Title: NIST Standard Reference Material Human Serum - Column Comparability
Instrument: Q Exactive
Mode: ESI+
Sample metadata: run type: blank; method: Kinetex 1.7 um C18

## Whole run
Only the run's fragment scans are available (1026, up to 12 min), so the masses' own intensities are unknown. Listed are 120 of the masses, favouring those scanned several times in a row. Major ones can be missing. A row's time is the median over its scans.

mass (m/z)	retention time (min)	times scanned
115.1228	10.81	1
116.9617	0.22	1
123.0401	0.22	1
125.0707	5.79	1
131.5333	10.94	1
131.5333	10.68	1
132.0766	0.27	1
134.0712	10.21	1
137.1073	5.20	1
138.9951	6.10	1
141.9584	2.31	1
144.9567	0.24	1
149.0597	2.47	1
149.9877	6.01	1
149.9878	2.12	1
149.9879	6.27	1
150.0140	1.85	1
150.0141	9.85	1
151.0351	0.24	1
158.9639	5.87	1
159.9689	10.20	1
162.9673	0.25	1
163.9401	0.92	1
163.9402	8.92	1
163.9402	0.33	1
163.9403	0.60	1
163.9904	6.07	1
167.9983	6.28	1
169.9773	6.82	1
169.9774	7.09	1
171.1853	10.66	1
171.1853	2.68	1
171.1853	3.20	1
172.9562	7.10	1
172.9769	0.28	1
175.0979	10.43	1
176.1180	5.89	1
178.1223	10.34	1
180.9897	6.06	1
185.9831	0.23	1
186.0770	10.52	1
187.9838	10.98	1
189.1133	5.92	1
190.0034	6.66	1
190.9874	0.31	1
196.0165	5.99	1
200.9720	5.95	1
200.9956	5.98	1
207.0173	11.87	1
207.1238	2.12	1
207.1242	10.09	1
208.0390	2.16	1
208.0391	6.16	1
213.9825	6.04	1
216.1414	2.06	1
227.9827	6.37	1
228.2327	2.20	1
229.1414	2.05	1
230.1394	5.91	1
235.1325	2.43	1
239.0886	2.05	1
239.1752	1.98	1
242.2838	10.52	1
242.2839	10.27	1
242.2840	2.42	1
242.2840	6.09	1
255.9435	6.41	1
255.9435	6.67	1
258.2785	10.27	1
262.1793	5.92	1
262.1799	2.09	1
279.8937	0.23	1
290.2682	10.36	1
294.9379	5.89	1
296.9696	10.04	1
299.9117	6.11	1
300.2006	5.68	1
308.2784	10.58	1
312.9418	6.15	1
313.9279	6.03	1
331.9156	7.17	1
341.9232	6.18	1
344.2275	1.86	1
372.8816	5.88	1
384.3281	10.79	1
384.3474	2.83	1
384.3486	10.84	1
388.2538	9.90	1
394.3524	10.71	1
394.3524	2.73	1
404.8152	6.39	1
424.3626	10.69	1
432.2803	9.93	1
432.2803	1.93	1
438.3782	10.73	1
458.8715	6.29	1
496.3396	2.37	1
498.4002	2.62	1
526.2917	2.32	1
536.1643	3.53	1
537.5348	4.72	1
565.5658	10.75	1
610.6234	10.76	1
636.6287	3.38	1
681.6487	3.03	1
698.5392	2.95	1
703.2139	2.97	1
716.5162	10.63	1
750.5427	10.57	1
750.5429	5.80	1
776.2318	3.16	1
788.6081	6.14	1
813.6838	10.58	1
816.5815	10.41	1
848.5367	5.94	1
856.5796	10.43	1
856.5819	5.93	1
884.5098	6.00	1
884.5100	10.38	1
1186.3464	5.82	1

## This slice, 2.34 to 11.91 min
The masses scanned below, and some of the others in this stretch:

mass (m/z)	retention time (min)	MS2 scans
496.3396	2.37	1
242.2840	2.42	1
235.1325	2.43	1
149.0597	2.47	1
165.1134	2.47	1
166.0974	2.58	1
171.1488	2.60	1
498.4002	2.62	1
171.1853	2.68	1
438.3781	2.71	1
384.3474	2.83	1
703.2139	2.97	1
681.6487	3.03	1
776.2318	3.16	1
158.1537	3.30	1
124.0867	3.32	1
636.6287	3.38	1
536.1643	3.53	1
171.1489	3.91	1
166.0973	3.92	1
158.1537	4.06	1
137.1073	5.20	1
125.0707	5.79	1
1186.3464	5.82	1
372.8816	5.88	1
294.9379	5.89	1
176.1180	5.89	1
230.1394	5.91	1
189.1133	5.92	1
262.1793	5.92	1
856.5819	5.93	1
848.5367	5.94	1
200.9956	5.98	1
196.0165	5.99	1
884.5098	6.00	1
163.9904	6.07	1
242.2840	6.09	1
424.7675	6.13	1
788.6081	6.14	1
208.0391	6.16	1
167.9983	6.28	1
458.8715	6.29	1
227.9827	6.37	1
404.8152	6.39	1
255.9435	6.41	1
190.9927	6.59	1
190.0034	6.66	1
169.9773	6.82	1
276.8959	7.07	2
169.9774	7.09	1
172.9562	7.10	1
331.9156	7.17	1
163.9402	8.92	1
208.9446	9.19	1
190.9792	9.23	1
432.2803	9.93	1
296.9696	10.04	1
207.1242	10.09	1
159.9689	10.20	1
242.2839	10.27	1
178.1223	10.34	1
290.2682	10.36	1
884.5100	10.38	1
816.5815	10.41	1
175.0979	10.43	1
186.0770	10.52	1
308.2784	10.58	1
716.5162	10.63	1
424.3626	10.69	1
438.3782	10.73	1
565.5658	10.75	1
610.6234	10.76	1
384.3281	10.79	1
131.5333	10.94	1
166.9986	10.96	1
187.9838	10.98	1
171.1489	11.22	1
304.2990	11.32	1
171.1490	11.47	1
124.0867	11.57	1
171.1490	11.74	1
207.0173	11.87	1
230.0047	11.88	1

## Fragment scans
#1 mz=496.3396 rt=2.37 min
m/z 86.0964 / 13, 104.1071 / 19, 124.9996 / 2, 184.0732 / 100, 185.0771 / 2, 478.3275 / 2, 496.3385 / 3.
Level 3: LPC 16:0 | C24H50NO7P | [M+H]+.
Peak assignments: 86.0964 = C5H12N+; 104.1071 = C5H14NO+; 184.0732 = C5H15NO4P+; 496.3385 = C24H51NO7P+ (precursor)

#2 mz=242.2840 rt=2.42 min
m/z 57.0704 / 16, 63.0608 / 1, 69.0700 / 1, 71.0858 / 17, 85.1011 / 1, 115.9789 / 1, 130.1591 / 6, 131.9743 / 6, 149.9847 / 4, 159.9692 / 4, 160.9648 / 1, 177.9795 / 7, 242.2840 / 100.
The ion is C16H36N+.
Peak assignments: 57.0704 = C4H9+; 69.0700 = C5H9+; 71.0858 = C5H11+; 85.1011 = C6H13+; 130.1591 = C8H20N+; 242.2840 = C16H36N+ (precursor)

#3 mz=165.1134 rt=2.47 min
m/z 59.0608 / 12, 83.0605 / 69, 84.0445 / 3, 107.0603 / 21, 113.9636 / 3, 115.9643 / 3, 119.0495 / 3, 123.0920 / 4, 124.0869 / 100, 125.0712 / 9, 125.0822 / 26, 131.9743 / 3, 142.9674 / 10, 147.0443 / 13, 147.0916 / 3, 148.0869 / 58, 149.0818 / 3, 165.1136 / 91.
The ion is C8H13N4+.
Peak assignments: 59.0608 = C2H7N2+; 83.0605 = C4H7N2+ (loss of C4H6N2); 107.0603 = C6H7N2+ (loss of C2H6N2); 123.0920 = C7H11N2+ (loss of CH2N2); 124.0869 = C6H10N3+ (loss of C2H3N); 125.0822 = C5H9N4+ (loss of C3H4); 148.0869 = C8H10N3+ (loss of NH3); 165.1136 = C8H13N4+ (precursor)

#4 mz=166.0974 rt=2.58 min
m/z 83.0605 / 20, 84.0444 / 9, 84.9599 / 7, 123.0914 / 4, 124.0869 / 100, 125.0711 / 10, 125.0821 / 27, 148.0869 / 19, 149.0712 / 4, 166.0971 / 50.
Likely formula C8H11N3O ([M+H]+, ion C8H12N3O+).
Peak assignments: 83.0605 = C4H7N2+ (loss of C4H5NO); 84.0444 = C4H6NO+ (loss of C4H6N2); 124.0869 = C6H10N3+ (loss of C2H2O); 125.0711 = C6H9N2O+ (loss of C2H3N); 148.0869 = C8H10N3+ (loss of H2O); 166.0971 = C8H12N3O+ (precursor)
Ranked candidates for C8H11N3O [M+H]+: N-(2,5-dimethylpyrimidin-4-yl)acetamide, CC(=O)Nc1nc(C)ncc1C (in silico): 0.09; CC(=O)Nc1cnc(C)nc1C (in silico): 0.04; CC(=O)Nc1nc(C)cnc1C (in silico): 0.04; not listed: 0.83

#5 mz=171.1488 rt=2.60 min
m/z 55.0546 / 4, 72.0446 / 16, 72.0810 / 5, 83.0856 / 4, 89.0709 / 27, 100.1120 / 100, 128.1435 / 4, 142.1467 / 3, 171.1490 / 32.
Likely formula C9H18N2O ([M+H]+, ion C9H19N2O+).
Peak assignments: 72.0446 = C3H6NO+ (loss of C6H13N); 72.0810 = C4H10N+ (loss of C5H9NO); 83.0856 = C6H11+ (loss of C3H8N2O); 89.0709 = C3H9N2O+ (loss of C6H10); 100.1120 = C6H14N+ (loss of C3H5NO); 171.1490 = C9H19N2O+ (precursor)
Ranked candidates for C9H18N2O [M+H]+: 3-amino-N-cyclohexylpropanamide, NCCC(=O)NC1CCCCC1: 0.04; 1-Cyclohexyl-3-ethylurea, CCNC(=O)NC1CCCCC1: 0.04; 2-amino-N-cyclohexylpropanamide, CC(N)C(=O)NC1CCCCC1: 0.03; not listed: 0.89

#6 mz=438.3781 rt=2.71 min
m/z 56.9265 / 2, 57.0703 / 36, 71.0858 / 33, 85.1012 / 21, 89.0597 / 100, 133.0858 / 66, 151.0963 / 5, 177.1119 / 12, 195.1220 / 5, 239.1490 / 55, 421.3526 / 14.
Likely formula C23H48O6 ([M+NH4]+, ion C23H52NO6+).
Peak assignments: 57.0703 = C4H9+; 71.0858 = C5H11+; 85.1012 = C6H13+; 151.0963 = C6H15O4+; 195.1220 = C8H19O5+; 239.1490 = C10H23O6+; 421.3526 = C23H49O6+ (loss of NH3)

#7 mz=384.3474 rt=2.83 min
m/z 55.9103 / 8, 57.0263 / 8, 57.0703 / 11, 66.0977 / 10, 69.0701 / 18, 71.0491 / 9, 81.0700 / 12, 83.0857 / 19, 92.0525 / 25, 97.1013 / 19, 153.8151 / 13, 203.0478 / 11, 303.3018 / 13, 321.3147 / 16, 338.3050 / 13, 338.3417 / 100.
Likely formula C23H45NO3 ([M+H]+, ion C23H46NO3+).
Peak assignments: 57.0703 = C4H9+; 69.0701 = C5H9+; 71.0491 = C4H7O+; 81.0700 = C6H9+; 83.0857 = C6H11+; 97.1013 = C7H13+; 321.3147 = C22H41O+ (loss of CH5NO2); 338.3050 = C21H40NO2+ (loss of C2H6O); 338.3417 = C22H44NO+ (loss of CH2O2)

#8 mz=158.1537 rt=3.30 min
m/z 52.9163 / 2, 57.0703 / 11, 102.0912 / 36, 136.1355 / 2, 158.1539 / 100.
Likely formula C9H19NO ([M+H]+, ion C9H20NO+).
Peak assignments: 57.0703 = C4H9+; 102.0912 = C5H12NO+ (loss of C4H8); 158.1539 = C9H20NO+ (precursor)
Ranked candidates for C9H19NO [M+H]+: N,N-dibutylformamide, CCCCN(C=O)CCCC: 0.40; N-tert-butyl-2,2-dimethylpropanamide, CC(C)(C)NC(=O)C(C)(C)C: 0.07; not listed: 0.53

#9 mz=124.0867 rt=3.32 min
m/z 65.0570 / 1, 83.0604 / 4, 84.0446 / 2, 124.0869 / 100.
The ion is C6H10N3+.
Peak assignments: 83.0604 = C4H7N2+ (loss of C2H3N); 124.0869 = C6H10N3+ (precursor)

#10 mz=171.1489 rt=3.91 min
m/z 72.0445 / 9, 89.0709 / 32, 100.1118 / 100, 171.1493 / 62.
Likely formula C9H18N2O ([M+H]+, ion C9H19N2O+).
Peak assignments: 72.0445 = C3H6NO+ (loss of C6H13N); 89.0709 = C3H9N2O+ (loss of C6H10); 100.1118 = C6H14N+ (loss of C3H5NO); 171.1493 = C9H19N2O+ (precursor)

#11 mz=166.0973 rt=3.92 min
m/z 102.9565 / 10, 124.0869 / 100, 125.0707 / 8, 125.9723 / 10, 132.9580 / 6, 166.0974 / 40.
Likely formula C8H11N3O ([M+H]+, ion C8H12N3O+).
Peak assignments: 124.0869 = C6H10N3+ (loss of C2H2O); 125.0707 = C6H9N2O+ (loss of C2H3N); 166.0974 = C8H12N3O+ (precursor)
Ranked candidates for C8H11N3O [M+H]+: CC(=O)Nc1ccc(C)c(N)n1 (in silico): 0.07; CC(=O)Nc1nc(N)ccc1C (in silico): 0.05; CC(=O)Nc1cc(C)cc(N)n1 (in silico): 0.05; not listed: 0.83

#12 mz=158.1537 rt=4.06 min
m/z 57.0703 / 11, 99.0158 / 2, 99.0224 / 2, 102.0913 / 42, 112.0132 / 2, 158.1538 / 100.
Likely formula C9H19NO ([M+H]+, ion C9H20NO+).
Peak assignments: 57.0703 = C4H9+; 102.0913 = C5H12NO+ (loss of C4H8); 158.1538 = C9H20NO+ (precursor)

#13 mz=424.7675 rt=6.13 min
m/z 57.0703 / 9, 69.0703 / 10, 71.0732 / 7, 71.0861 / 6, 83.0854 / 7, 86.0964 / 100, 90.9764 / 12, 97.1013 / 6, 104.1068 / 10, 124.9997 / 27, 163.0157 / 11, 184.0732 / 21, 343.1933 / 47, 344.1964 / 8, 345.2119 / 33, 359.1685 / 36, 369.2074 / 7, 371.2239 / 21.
Formula: undetermined. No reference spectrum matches.

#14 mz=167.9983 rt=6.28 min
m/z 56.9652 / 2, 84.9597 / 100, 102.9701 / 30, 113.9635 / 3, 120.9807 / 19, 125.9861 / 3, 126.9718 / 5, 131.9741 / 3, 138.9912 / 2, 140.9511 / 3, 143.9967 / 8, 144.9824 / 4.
Likely inorganic or metal-containing ion.

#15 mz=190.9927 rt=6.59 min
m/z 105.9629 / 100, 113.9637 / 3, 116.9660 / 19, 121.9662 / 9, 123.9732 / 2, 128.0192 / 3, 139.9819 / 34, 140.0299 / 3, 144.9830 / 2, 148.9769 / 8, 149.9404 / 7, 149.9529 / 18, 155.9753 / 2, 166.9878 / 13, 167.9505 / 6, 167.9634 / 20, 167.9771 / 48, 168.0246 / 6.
Likely inorganic or metal-containing ion.

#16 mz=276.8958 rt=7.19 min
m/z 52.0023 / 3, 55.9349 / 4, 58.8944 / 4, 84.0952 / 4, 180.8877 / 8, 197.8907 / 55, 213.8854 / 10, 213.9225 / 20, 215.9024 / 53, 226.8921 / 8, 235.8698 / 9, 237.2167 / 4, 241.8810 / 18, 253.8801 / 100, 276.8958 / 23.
Likely inorganic or metal-containing ion.

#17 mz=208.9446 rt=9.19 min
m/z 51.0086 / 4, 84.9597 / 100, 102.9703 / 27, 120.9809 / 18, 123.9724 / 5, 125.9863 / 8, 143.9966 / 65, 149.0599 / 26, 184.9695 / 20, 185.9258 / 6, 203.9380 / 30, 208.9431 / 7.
Likely inorganic or metal-containing ion.

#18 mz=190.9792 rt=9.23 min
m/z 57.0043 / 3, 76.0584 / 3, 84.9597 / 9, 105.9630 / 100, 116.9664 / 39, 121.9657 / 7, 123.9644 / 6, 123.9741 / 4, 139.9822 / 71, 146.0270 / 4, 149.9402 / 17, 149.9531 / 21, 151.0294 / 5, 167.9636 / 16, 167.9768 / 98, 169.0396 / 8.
Likely inorganic or metal-containing ion.

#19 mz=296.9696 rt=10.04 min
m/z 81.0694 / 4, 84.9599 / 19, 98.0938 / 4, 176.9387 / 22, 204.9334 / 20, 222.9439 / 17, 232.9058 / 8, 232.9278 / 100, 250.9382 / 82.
Likely inorganic or metal-containing ion.

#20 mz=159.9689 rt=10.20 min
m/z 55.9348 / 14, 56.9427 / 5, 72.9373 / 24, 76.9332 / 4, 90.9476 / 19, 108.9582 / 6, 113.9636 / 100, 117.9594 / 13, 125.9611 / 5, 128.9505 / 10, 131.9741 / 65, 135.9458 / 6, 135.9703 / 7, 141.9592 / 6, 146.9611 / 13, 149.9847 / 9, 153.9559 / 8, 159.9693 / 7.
Likely inorganic or metal-containing ion.

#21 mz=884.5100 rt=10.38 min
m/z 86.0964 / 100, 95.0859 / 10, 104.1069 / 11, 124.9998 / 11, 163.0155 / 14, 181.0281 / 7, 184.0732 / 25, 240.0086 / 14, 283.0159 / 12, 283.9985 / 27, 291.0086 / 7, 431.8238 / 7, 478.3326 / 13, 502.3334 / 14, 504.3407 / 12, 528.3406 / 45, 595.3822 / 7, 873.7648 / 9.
Formula: undetermined. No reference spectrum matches.

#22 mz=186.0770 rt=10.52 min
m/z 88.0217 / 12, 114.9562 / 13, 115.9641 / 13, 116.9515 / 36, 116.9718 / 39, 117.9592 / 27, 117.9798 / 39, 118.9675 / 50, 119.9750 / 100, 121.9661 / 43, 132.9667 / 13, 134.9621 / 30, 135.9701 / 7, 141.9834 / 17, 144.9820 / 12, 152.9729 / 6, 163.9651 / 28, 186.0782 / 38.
Likely inorganic or metal-containing ion.

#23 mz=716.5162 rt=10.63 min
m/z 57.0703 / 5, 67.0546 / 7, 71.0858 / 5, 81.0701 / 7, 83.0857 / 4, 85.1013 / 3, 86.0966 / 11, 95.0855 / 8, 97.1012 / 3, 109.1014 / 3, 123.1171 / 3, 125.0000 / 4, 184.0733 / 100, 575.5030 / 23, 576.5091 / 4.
Formula: undetermined. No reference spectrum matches.

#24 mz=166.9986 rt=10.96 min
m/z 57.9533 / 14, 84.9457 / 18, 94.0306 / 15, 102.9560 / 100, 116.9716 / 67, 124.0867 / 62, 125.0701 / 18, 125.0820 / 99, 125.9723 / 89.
Likely inorganic or metal-containing ion.

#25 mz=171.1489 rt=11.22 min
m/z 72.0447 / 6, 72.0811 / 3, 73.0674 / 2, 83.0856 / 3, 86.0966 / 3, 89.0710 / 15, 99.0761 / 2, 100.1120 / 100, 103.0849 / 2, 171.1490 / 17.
Likely formula C9H18N2O ([M+H]+, ion C9H19N2O+).
Peak assignments: 72.0447 = C3H6NO+ (loss of C6H13N); 89.0710 = C3H9N2O+ (loss of C6H10); 100.1120 = C6H14N+ (loss of C3H5NO); 171.1490 = C9H19N2O+ (precursor)
Ranked candidates for C9H18N2O [M+H]+: 1-Cyclohexyl-3-ethylurea, CCNC(=O)NC1CCCCC1: 0.11; 2-amino-N-cyclohexylpropanamide, CC(N)C(=O)NC1CCCCC1: 0.07; not listed: 0.82

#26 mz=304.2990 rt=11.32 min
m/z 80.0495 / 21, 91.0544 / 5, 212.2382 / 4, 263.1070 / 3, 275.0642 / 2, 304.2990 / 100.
The ion is C21H38N+.
Peak assignments: 80.0495 = C5H6N+; 91.0544 = C7H7+; 212.2382 = C14H30N+ (loss of C7H8); 304.2990 = C21H38N+ (precursor)

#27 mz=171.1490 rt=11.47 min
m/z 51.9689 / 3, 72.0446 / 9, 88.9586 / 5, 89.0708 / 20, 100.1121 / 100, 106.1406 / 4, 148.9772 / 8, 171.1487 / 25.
Likely formula C9H18N2O ([M+H]+, ion C9H19N2O+).
Peak assignments: 72.0446 = C3H6NO+ (loss of C6H13N); 89.0708 = C3H9N2O+ (loss of C6H10); 100.1121 = C6H14N+ (loss of C3H5NO); 171.1487 = C9H19N2O+ (precursor)
Ranked candidates for C9H18N2O [M+H]+: 2-amino-N-cyclohexylpropanamide, CC(N)C(=O)NC1CCCCC1: 0.11; 1-Cyclohexyl-3-ethylurea, CCNC(=O)NC1CCCCC1: 0.11; not listed: 0.78

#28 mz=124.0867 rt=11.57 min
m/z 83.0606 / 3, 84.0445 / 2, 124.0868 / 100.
The ion is C6H10N3+. Possibly formed in the source.
Peak assignments: 83.0606 = C4H7N2+ (loss of C2H3N); 124.0868 = C6H10N3+ (precursor)

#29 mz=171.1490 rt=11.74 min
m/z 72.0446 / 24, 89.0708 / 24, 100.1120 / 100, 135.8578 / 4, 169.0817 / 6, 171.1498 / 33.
Likely formula C9H18N2O ([M+H]+, ion C9H19N2O+).
Peak assignments: 72.0446 = C3H6NO+ (loss of C6H13N); 89.0708 = C3H9N2O+ (loss of C6H10); 100.1120 = C6H14N+ (loss of C3H5NO); 171.1498 = C9H19N2O+ (precursor)

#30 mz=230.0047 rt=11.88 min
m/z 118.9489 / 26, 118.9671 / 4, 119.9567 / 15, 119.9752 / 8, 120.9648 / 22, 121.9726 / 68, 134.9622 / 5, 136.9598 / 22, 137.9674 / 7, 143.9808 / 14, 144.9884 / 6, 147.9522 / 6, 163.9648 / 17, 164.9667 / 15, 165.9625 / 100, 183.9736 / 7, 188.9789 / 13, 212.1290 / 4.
Likely inorganic or metal-containing ion.

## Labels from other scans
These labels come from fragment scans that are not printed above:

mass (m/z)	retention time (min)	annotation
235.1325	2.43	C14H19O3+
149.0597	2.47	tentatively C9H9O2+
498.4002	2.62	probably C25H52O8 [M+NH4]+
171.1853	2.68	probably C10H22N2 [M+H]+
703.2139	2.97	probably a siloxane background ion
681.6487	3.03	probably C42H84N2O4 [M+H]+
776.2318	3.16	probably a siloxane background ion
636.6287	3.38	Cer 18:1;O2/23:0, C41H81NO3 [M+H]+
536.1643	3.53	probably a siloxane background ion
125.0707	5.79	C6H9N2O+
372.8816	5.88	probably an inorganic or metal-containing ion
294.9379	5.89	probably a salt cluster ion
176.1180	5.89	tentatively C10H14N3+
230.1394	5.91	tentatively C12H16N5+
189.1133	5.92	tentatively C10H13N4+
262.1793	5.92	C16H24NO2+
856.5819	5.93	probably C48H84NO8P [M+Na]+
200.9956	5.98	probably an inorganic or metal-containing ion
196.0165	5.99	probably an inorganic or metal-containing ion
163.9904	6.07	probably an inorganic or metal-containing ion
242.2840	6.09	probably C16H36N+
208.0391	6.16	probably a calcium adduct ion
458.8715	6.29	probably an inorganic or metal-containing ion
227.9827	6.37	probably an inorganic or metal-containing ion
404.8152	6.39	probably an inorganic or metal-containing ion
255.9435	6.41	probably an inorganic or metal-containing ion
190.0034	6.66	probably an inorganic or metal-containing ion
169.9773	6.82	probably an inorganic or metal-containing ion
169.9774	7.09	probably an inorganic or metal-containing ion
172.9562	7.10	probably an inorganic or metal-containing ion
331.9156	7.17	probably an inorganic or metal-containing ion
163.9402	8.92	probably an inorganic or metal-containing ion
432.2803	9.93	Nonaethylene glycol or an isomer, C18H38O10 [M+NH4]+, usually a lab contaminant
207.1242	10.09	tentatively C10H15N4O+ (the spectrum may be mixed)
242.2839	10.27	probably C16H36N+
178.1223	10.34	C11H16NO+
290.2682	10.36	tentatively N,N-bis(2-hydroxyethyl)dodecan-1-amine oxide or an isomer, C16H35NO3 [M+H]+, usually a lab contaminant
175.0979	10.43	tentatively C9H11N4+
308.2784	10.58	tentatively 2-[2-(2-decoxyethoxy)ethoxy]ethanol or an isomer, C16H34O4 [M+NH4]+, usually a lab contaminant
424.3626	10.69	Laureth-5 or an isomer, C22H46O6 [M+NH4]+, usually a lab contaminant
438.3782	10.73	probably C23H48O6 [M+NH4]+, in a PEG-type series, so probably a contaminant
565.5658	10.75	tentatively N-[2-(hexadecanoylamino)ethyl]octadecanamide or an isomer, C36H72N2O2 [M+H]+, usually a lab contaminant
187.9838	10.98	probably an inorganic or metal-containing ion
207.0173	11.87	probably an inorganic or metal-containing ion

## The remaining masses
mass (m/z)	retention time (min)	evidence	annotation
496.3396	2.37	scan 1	LPC 16:0, C24H50NO7P [M+H]+
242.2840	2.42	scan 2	C16H36N+
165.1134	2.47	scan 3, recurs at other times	C8H13N4+ (perhaps background, or a peak's tail)
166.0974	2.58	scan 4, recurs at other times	probably C8H11N3O [M+H]+ (perhaps background, or a peak's tail)
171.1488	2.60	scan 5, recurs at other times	probably C9H18N2O [M+H]+ (perhaps background, or a peak's tail)
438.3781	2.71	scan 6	probably C23H48O6 [M+NH4]+, in a PEG-type series, so probably a contaminant
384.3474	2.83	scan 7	probably C23H45NO3 [M+H]+
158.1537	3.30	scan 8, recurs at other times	probably C9H19NO [M+H]+ (perhaps background, or a peak's tail)
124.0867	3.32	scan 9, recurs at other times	C6H10N3+ (perhaps background, or a peak's tail)
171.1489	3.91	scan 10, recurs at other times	probably C9H18N2O [M+H]+ (perhaps background, or a peak's tail)
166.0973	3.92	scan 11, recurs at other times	probably C8H11N3O [M+H]+ (perhaps background, or a peak's tail)
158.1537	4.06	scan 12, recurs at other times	probably C9H19NO [M+H]+ (perhaps background, or a peak's tail)
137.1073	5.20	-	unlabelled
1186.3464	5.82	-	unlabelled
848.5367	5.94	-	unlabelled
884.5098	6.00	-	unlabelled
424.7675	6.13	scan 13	unlabelled
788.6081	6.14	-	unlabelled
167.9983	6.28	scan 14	probably an inorganic or metal-containing ion
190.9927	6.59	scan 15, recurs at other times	probably an inorganic or metal-containing ion (perhaps background, or a peak's tail)
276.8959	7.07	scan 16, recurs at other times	probably an inorganic or metal-containing ion (perhaps background, or a peak's tail)
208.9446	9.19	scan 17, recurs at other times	probably an inorganic or metal-containing ion (perhaps background, or a peak's tail)
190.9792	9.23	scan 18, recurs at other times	probably an inorganic or metal-containing ion (perhaps background, or a peak's tail)
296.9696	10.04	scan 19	probably an inorganic or metal-containing ion
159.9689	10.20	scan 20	probably an inorganic or metal-containing ion
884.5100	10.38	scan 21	unlabelled
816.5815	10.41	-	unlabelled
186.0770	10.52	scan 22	probably an inorganic or metal-containing ion
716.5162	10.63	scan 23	unlabelled
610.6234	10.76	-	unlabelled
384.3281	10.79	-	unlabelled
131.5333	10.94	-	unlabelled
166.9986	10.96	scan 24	probably an inorganic or metal-containing ion
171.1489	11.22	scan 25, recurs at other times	probably C9H18N2O [M+H]+ (perhaps background, or a peak's tail)
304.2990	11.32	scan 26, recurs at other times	C21H38N+ (perhaps background, or a peak's tail)
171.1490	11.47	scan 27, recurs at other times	probably C9H18N2O [M+H]+ (perhaps background, or a peak's tail)
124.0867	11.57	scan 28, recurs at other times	probably C6H10N3+ (perhaps background, or a peak's tail)
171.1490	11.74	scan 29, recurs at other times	probably C9H18N2O [M+H]+ (perhaps background, or a peak's tail)
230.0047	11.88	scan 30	probably an inorganic or metal-containing ion